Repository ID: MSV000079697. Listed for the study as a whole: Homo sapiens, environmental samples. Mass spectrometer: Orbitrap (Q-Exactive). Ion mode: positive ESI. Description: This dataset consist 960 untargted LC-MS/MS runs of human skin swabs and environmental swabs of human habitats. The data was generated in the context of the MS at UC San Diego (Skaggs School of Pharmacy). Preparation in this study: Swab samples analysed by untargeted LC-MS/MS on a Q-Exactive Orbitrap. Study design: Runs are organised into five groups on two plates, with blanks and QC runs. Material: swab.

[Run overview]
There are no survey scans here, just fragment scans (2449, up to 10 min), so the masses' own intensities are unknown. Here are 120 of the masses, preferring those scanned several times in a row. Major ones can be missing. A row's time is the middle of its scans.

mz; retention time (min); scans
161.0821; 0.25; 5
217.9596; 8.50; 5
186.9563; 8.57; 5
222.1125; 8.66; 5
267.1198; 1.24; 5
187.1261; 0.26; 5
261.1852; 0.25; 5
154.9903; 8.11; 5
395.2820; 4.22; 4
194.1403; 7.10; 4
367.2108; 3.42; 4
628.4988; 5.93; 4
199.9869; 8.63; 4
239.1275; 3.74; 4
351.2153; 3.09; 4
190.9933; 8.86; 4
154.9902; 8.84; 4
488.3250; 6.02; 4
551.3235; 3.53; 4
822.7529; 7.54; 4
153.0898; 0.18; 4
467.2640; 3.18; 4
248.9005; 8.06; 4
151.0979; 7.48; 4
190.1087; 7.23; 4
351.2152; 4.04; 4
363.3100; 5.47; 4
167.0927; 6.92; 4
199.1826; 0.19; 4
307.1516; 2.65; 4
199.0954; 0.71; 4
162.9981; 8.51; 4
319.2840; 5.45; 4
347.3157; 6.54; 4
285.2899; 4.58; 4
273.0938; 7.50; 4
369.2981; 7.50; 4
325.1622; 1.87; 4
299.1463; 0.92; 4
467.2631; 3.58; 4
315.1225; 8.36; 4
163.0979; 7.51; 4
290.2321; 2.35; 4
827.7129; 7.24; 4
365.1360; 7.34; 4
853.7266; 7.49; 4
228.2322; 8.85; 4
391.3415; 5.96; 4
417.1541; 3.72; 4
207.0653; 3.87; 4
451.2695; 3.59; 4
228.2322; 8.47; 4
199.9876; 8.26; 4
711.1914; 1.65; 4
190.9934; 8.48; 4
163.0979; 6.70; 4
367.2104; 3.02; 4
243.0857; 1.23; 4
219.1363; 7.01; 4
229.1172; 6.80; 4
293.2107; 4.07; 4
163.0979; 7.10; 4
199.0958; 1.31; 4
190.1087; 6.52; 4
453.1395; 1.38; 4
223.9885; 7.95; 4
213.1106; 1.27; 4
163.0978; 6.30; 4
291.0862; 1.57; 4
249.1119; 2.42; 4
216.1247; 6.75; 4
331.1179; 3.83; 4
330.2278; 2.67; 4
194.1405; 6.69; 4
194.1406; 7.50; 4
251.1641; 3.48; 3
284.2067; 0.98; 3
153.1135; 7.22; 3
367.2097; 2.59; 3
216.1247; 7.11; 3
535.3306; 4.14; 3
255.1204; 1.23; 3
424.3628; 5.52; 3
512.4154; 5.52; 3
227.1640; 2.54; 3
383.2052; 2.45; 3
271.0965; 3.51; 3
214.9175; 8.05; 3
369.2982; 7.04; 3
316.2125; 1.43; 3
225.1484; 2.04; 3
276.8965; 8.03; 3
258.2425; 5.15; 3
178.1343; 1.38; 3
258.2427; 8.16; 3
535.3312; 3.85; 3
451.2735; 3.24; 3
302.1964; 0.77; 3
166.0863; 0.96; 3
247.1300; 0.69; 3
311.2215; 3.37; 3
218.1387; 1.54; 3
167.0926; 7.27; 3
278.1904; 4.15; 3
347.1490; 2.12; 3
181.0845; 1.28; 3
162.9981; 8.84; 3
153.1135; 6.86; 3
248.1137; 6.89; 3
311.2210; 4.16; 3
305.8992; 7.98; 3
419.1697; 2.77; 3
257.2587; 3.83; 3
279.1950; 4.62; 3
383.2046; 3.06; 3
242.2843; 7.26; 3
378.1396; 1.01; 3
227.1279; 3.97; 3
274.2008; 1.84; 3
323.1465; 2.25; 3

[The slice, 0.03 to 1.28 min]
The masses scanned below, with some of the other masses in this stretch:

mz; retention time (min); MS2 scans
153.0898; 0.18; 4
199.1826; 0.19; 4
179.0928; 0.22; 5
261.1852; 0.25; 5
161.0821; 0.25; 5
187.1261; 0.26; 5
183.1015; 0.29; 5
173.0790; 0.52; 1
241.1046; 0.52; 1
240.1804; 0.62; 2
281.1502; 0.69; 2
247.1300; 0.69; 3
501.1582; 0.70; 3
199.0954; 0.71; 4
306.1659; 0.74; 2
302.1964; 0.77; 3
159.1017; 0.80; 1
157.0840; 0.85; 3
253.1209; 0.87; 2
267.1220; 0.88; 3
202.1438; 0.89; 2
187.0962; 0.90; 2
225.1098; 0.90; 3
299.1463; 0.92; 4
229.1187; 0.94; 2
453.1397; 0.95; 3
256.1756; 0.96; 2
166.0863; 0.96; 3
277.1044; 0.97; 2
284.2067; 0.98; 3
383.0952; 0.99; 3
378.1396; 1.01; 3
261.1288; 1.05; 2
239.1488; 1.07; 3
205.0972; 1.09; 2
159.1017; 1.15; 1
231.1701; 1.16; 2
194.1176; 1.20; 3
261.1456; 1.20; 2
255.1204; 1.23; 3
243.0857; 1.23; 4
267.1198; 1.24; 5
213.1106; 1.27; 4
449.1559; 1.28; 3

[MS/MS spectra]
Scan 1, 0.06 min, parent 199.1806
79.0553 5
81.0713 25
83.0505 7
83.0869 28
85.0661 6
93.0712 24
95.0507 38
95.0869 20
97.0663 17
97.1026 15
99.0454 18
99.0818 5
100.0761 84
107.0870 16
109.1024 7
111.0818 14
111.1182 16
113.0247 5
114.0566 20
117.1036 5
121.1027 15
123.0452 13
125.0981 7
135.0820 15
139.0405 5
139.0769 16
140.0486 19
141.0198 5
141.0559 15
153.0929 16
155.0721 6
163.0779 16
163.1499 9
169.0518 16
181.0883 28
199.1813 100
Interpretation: Best ion formula, uncertain: C11H23N2O+. This ion alone may not settle the call.

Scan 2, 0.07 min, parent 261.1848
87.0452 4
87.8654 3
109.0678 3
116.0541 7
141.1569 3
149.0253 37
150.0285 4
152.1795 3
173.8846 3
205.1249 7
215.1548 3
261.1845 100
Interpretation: Best ion formula, uncertain: C17H25O2+. A better scan would help confirm this.

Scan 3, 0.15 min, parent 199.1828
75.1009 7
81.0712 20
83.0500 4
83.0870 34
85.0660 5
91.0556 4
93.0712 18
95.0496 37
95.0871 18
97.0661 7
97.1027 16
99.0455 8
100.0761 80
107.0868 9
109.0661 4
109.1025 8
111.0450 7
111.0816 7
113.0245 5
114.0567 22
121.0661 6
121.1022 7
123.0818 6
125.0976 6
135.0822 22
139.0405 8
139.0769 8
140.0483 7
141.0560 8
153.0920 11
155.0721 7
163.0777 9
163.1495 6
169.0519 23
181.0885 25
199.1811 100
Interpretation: Small ions: 100.0761 C5H10NO+.

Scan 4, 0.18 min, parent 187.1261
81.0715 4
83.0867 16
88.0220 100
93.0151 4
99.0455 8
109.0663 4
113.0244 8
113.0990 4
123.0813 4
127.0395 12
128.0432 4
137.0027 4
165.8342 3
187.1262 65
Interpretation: [M+H]+ of C9H18N2S, probably 3-cyclohexyl-1,1-dimethylthiourea, CN(C)C(=S)NC1CCCCC1. A better scan would help confirm this.
Possible structures for C9H18N2S [M+H]+ (probability):
3-cyclohexyl-1,1-dimethylthiourea, CN(C)C(=S)NC1CCCCC1 0.71
other 0.29

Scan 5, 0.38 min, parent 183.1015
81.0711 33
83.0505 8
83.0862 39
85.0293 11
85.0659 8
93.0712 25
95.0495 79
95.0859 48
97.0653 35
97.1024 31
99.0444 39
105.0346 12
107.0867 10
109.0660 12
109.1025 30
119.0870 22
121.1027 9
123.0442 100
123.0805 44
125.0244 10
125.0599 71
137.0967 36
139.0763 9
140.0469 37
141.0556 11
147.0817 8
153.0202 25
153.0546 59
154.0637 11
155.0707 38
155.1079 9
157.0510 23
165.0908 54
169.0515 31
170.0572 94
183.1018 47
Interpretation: Mass differences fit H2O to 165.0908, C2H4 to 155.0707, CH2O2 to 137.0967, C2H4O2 to 123.0805. Ion C10H15O3+, likely [M+H]+ of C10H14O3; structure open.

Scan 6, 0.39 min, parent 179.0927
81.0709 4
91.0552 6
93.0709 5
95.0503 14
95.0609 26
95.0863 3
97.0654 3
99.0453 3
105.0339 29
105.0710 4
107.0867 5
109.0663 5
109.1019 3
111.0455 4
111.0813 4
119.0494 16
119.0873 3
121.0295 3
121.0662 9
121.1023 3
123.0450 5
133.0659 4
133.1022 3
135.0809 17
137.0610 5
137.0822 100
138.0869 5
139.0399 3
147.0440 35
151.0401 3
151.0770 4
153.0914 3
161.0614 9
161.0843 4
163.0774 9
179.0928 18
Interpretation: Mass differences fit C2H2O to 137.0822. Best ion formula, uncertain: C8H11N4O+. A better scan would help confirm this.

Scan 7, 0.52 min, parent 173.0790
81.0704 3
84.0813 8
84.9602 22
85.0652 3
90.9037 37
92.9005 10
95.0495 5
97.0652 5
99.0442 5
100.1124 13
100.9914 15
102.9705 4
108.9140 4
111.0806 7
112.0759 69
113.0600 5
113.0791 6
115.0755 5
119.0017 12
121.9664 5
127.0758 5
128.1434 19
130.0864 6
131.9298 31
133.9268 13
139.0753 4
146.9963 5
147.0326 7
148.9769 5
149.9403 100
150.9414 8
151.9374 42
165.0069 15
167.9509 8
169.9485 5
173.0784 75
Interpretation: Small ions: 115.0755 C6H11O2+, 111.0806 C7H11O+.

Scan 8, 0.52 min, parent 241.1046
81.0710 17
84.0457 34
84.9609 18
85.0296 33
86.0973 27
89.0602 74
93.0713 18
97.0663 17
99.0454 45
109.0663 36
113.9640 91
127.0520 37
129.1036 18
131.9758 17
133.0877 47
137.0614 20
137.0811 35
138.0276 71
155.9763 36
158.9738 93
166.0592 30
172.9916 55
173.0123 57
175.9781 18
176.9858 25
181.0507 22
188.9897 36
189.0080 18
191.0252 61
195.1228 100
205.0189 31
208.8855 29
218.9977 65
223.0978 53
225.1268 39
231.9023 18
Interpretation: Small ions: 137.0811 C5H13O4+, 89.0602 C4H9O2+. Commonly read as 89.0602 (polyethylene glycol unit), though other structures fit.

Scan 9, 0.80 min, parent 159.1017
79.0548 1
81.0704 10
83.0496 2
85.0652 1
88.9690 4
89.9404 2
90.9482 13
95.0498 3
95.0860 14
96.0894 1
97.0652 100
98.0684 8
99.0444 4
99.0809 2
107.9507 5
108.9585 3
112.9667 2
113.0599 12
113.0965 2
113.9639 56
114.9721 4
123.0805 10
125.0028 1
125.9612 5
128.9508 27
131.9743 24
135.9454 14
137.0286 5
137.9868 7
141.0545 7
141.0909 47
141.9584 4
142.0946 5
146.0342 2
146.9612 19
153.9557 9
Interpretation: Ion C8H15O3+, likely [M+H]+ of C8H14O3; structure open.

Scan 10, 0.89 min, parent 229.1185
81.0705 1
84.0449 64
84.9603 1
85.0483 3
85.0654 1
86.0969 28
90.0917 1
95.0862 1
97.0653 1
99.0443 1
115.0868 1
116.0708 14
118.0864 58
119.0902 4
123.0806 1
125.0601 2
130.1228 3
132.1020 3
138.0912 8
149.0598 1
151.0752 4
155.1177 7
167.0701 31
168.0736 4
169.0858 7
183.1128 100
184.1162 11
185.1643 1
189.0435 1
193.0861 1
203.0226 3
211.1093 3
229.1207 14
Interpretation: C10H16N2O4, [M+H]+: Pyroglutamylvaline or an isomer (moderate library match). O=C(O)C(NC(=O)C1CCC(=O)N1)C(C)C. Class: Carboxylic acids and derivatives.

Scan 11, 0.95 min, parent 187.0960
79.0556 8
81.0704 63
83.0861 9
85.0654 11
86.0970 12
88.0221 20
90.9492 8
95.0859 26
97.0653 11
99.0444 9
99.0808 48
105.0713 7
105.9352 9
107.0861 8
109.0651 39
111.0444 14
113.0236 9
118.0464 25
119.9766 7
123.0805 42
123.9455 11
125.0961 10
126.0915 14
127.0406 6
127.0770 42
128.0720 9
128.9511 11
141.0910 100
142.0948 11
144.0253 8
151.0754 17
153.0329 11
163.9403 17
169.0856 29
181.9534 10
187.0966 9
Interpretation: The ion is best explained as C9H15O4+.

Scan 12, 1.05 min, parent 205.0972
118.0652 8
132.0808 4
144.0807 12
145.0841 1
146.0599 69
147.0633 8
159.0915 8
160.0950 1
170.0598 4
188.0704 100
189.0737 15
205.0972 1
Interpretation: C11H12N2O2, seen as [M+H]+. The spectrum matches Tryptophan, NC(Cc1c[nH]c2ccccc12)C(=O)O (MSI level 2). The spectrum does not separate it from O=C(O)CNCc1c[nH]c2ccccc12. Compound class: Organoheterocyclic compounds > Indoles and derivatives.

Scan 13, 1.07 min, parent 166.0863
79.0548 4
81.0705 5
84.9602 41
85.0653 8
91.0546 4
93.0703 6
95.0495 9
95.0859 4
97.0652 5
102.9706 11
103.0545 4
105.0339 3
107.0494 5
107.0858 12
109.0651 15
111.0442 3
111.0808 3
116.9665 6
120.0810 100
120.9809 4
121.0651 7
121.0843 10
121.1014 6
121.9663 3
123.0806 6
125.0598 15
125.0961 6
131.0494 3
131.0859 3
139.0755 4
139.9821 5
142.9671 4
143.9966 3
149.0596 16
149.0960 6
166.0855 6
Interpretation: Ion formula C9H12NO2+; adduct and structure open. Possibly formed in the source.

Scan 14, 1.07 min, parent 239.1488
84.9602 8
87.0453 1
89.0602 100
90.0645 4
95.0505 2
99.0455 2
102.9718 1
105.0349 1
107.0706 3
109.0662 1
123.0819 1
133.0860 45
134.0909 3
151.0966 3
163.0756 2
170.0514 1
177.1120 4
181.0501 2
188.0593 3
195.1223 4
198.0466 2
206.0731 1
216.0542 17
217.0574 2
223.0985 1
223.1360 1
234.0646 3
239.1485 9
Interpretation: Ion formula C10H23O6+; adduct and structure open. Likely class: Organooxygen compounds. Possibly formed in the source.

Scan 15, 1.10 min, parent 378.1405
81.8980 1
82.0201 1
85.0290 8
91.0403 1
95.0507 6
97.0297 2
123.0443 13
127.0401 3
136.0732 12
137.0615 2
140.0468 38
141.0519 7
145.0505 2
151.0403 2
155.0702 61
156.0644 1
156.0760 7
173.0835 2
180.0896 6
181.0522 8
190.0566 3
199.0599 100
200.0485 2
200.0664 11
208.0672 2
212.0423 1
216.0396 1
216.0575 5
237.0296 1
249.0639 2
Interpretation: Glucosyringic acid, COc1cc(C(=O)O)cc(OC)c1OC1OC(CO)C(O)C(O)C1O or a close isomer (C15H20O10, [M+NH4]+). Likely class: Tannins.
Possible structures for C15H20O10 [M+NH4]+ (probability):
Glucosyringic acid, COc1cc(C(=O)O)cc(OC)c1OC1OC(CO)C(O)C(O)C1O 0.40
Benzoic acid + 1O, 2MeO, O-Hex, COc1cc(C(=O)OC2OC(CO)C(O)C(O)C2O)cc(OC)c1O 0.12
other 0.48

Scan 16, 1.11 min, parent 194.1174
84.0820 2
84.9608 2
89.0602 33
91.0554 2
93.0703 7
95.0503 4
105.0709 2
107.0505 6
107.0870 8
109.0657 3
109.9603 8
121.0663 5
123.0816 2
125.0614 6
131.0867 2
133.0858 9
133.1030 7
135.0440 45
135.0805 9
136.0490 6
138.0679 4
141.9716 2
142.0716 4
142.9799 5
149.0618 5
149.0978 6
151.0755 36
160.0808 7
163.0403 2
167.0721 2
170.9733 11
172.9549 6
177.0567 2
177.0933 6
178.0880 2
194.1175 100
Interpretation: Ion formula C11H16NO2+; adduct and structure open.

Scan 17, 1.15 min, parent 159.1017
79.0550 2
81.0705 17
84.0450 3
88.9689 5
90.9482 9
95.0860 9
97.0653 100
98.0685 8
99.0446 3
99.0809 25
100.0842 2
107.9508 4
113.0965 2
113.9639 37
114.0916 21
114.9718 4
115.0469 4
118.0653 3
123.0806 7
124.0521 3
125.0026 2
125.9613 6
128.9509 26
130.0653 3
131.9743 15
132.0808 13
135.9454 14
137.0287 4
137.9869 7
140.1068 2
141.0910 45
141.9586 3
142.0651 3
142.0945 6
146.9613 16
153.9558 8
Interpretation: Ion C8H15O3+, likely [M+H]+ of C8H14O3; structure open.

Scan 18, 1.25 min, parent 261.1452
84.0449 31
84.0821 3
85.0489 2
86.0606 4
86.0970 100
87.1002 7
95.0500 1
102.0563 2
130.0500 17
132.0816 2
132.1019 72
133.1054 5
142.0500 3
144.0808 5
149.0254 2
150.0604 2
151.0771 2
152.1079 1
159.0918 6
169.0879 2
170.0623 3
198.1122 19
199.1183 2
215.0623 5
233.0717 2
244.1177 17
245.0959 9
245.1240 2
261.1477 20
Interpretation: [M+H]+, C11H20N2O5, CC(C)CC(N=C(O)CCC(N)C(=O)O)C(=O)O, gamma-Glutamylleucine [level 2] A positional isomer or stereoisomer could give the same spectrum. Belongs to Organic acids and derivatives > Carboxylic acids and derivatives.

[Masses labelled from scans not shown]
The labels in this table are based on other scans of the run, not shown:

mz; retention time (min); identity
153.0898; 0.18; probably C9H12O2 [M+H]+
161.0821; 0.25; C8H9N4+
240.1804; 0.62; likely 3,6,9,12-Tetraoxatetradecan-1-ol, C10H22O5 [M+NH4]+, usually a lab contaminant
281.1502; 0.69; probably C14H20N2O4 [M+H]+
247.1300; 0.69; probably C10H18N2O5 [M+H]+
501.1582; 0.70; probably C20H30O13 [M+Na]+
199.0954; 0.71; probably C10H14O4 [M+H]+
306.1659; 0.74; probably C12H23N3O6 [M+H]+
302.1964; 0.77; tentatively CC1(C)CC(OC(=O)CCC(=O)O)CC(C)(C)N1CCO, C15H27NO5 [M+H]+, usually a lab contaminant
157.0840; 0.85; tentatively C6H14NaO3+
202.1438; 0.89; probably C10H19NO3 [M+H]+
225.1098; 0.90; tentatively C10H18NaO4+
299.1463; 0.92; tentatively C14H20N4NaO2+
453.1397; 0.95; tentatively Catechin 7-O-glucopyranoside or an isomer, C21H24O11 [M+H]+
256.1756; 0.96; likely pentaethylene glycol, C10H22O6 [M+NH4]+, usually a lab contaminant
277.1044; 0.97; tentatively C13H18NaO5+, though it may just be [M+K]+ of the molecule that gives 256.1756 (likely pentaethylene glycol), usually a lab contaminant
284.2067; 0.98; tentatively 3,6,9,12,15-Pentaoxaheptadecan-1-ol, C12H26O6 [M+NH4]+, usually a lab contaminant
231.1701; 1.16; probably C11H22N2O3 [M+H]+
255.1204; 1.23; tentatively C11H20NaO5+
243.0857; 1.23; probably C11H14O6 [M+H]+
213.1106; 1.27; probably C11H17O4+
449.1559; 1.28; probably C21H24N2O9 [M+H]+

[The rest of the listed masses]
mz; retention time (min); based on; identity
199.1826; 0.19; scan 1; tentatively C11H23N2O+
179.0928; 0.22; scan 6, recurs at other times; tentatively C8H11N4O+ (perhaps background, or a peak's tail)
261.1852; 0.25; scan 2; tentatively C17H25O2+
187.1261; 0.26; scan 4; likely 3-cyclohexyl-1,1-dimethylthiourea, C9H18N2S [M+H]+
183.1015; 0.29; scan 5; probably C10H14O3 [M+H]+
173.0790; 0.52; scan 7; unassigned
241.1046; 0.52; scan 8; unassigned
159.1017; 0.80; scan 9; probably C8H14O3 [M+H]+
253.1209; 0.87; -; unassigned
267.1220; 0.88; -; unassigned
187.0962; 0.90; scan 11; C9H15O4+
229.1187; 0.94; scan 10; tentatively Pyroglutamylvaline or an isomer, C10H16N2O4 [M+H]+
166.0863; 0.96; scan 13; C9H12NO2+
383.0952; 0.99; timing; probably [M+Na]+ of the molecule that gives 378.1396 (Glucosyringic acid or an isomer)
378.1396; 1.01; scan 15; Glucosyringic acid or an isomer, C15H20O10 [M+NH4]+
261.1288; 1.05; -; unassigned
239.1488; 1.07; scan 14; C10H23O6+
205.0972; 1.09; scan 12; putatively Tryptophan or an isomer, C11H12N2O2 [M+H]+
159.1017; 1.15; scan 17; probably C8H14O3 [M+H]+
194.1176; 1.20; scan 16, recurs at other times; C11H16NO2+ (perhaps background, or a peak's tail)
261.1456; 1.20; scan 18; putatively gamma-Glutamylleucine or an isomer, C11H20N2O5 [M+H]+
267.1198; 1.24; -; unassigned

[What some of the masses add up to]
- At 1.01 min, 2 masses probably come from one molecule, Glucosyringic acid or an isomer (C15H20O10): 378.1396 [M+NH4]+ and 383.0952 [M+Na]+.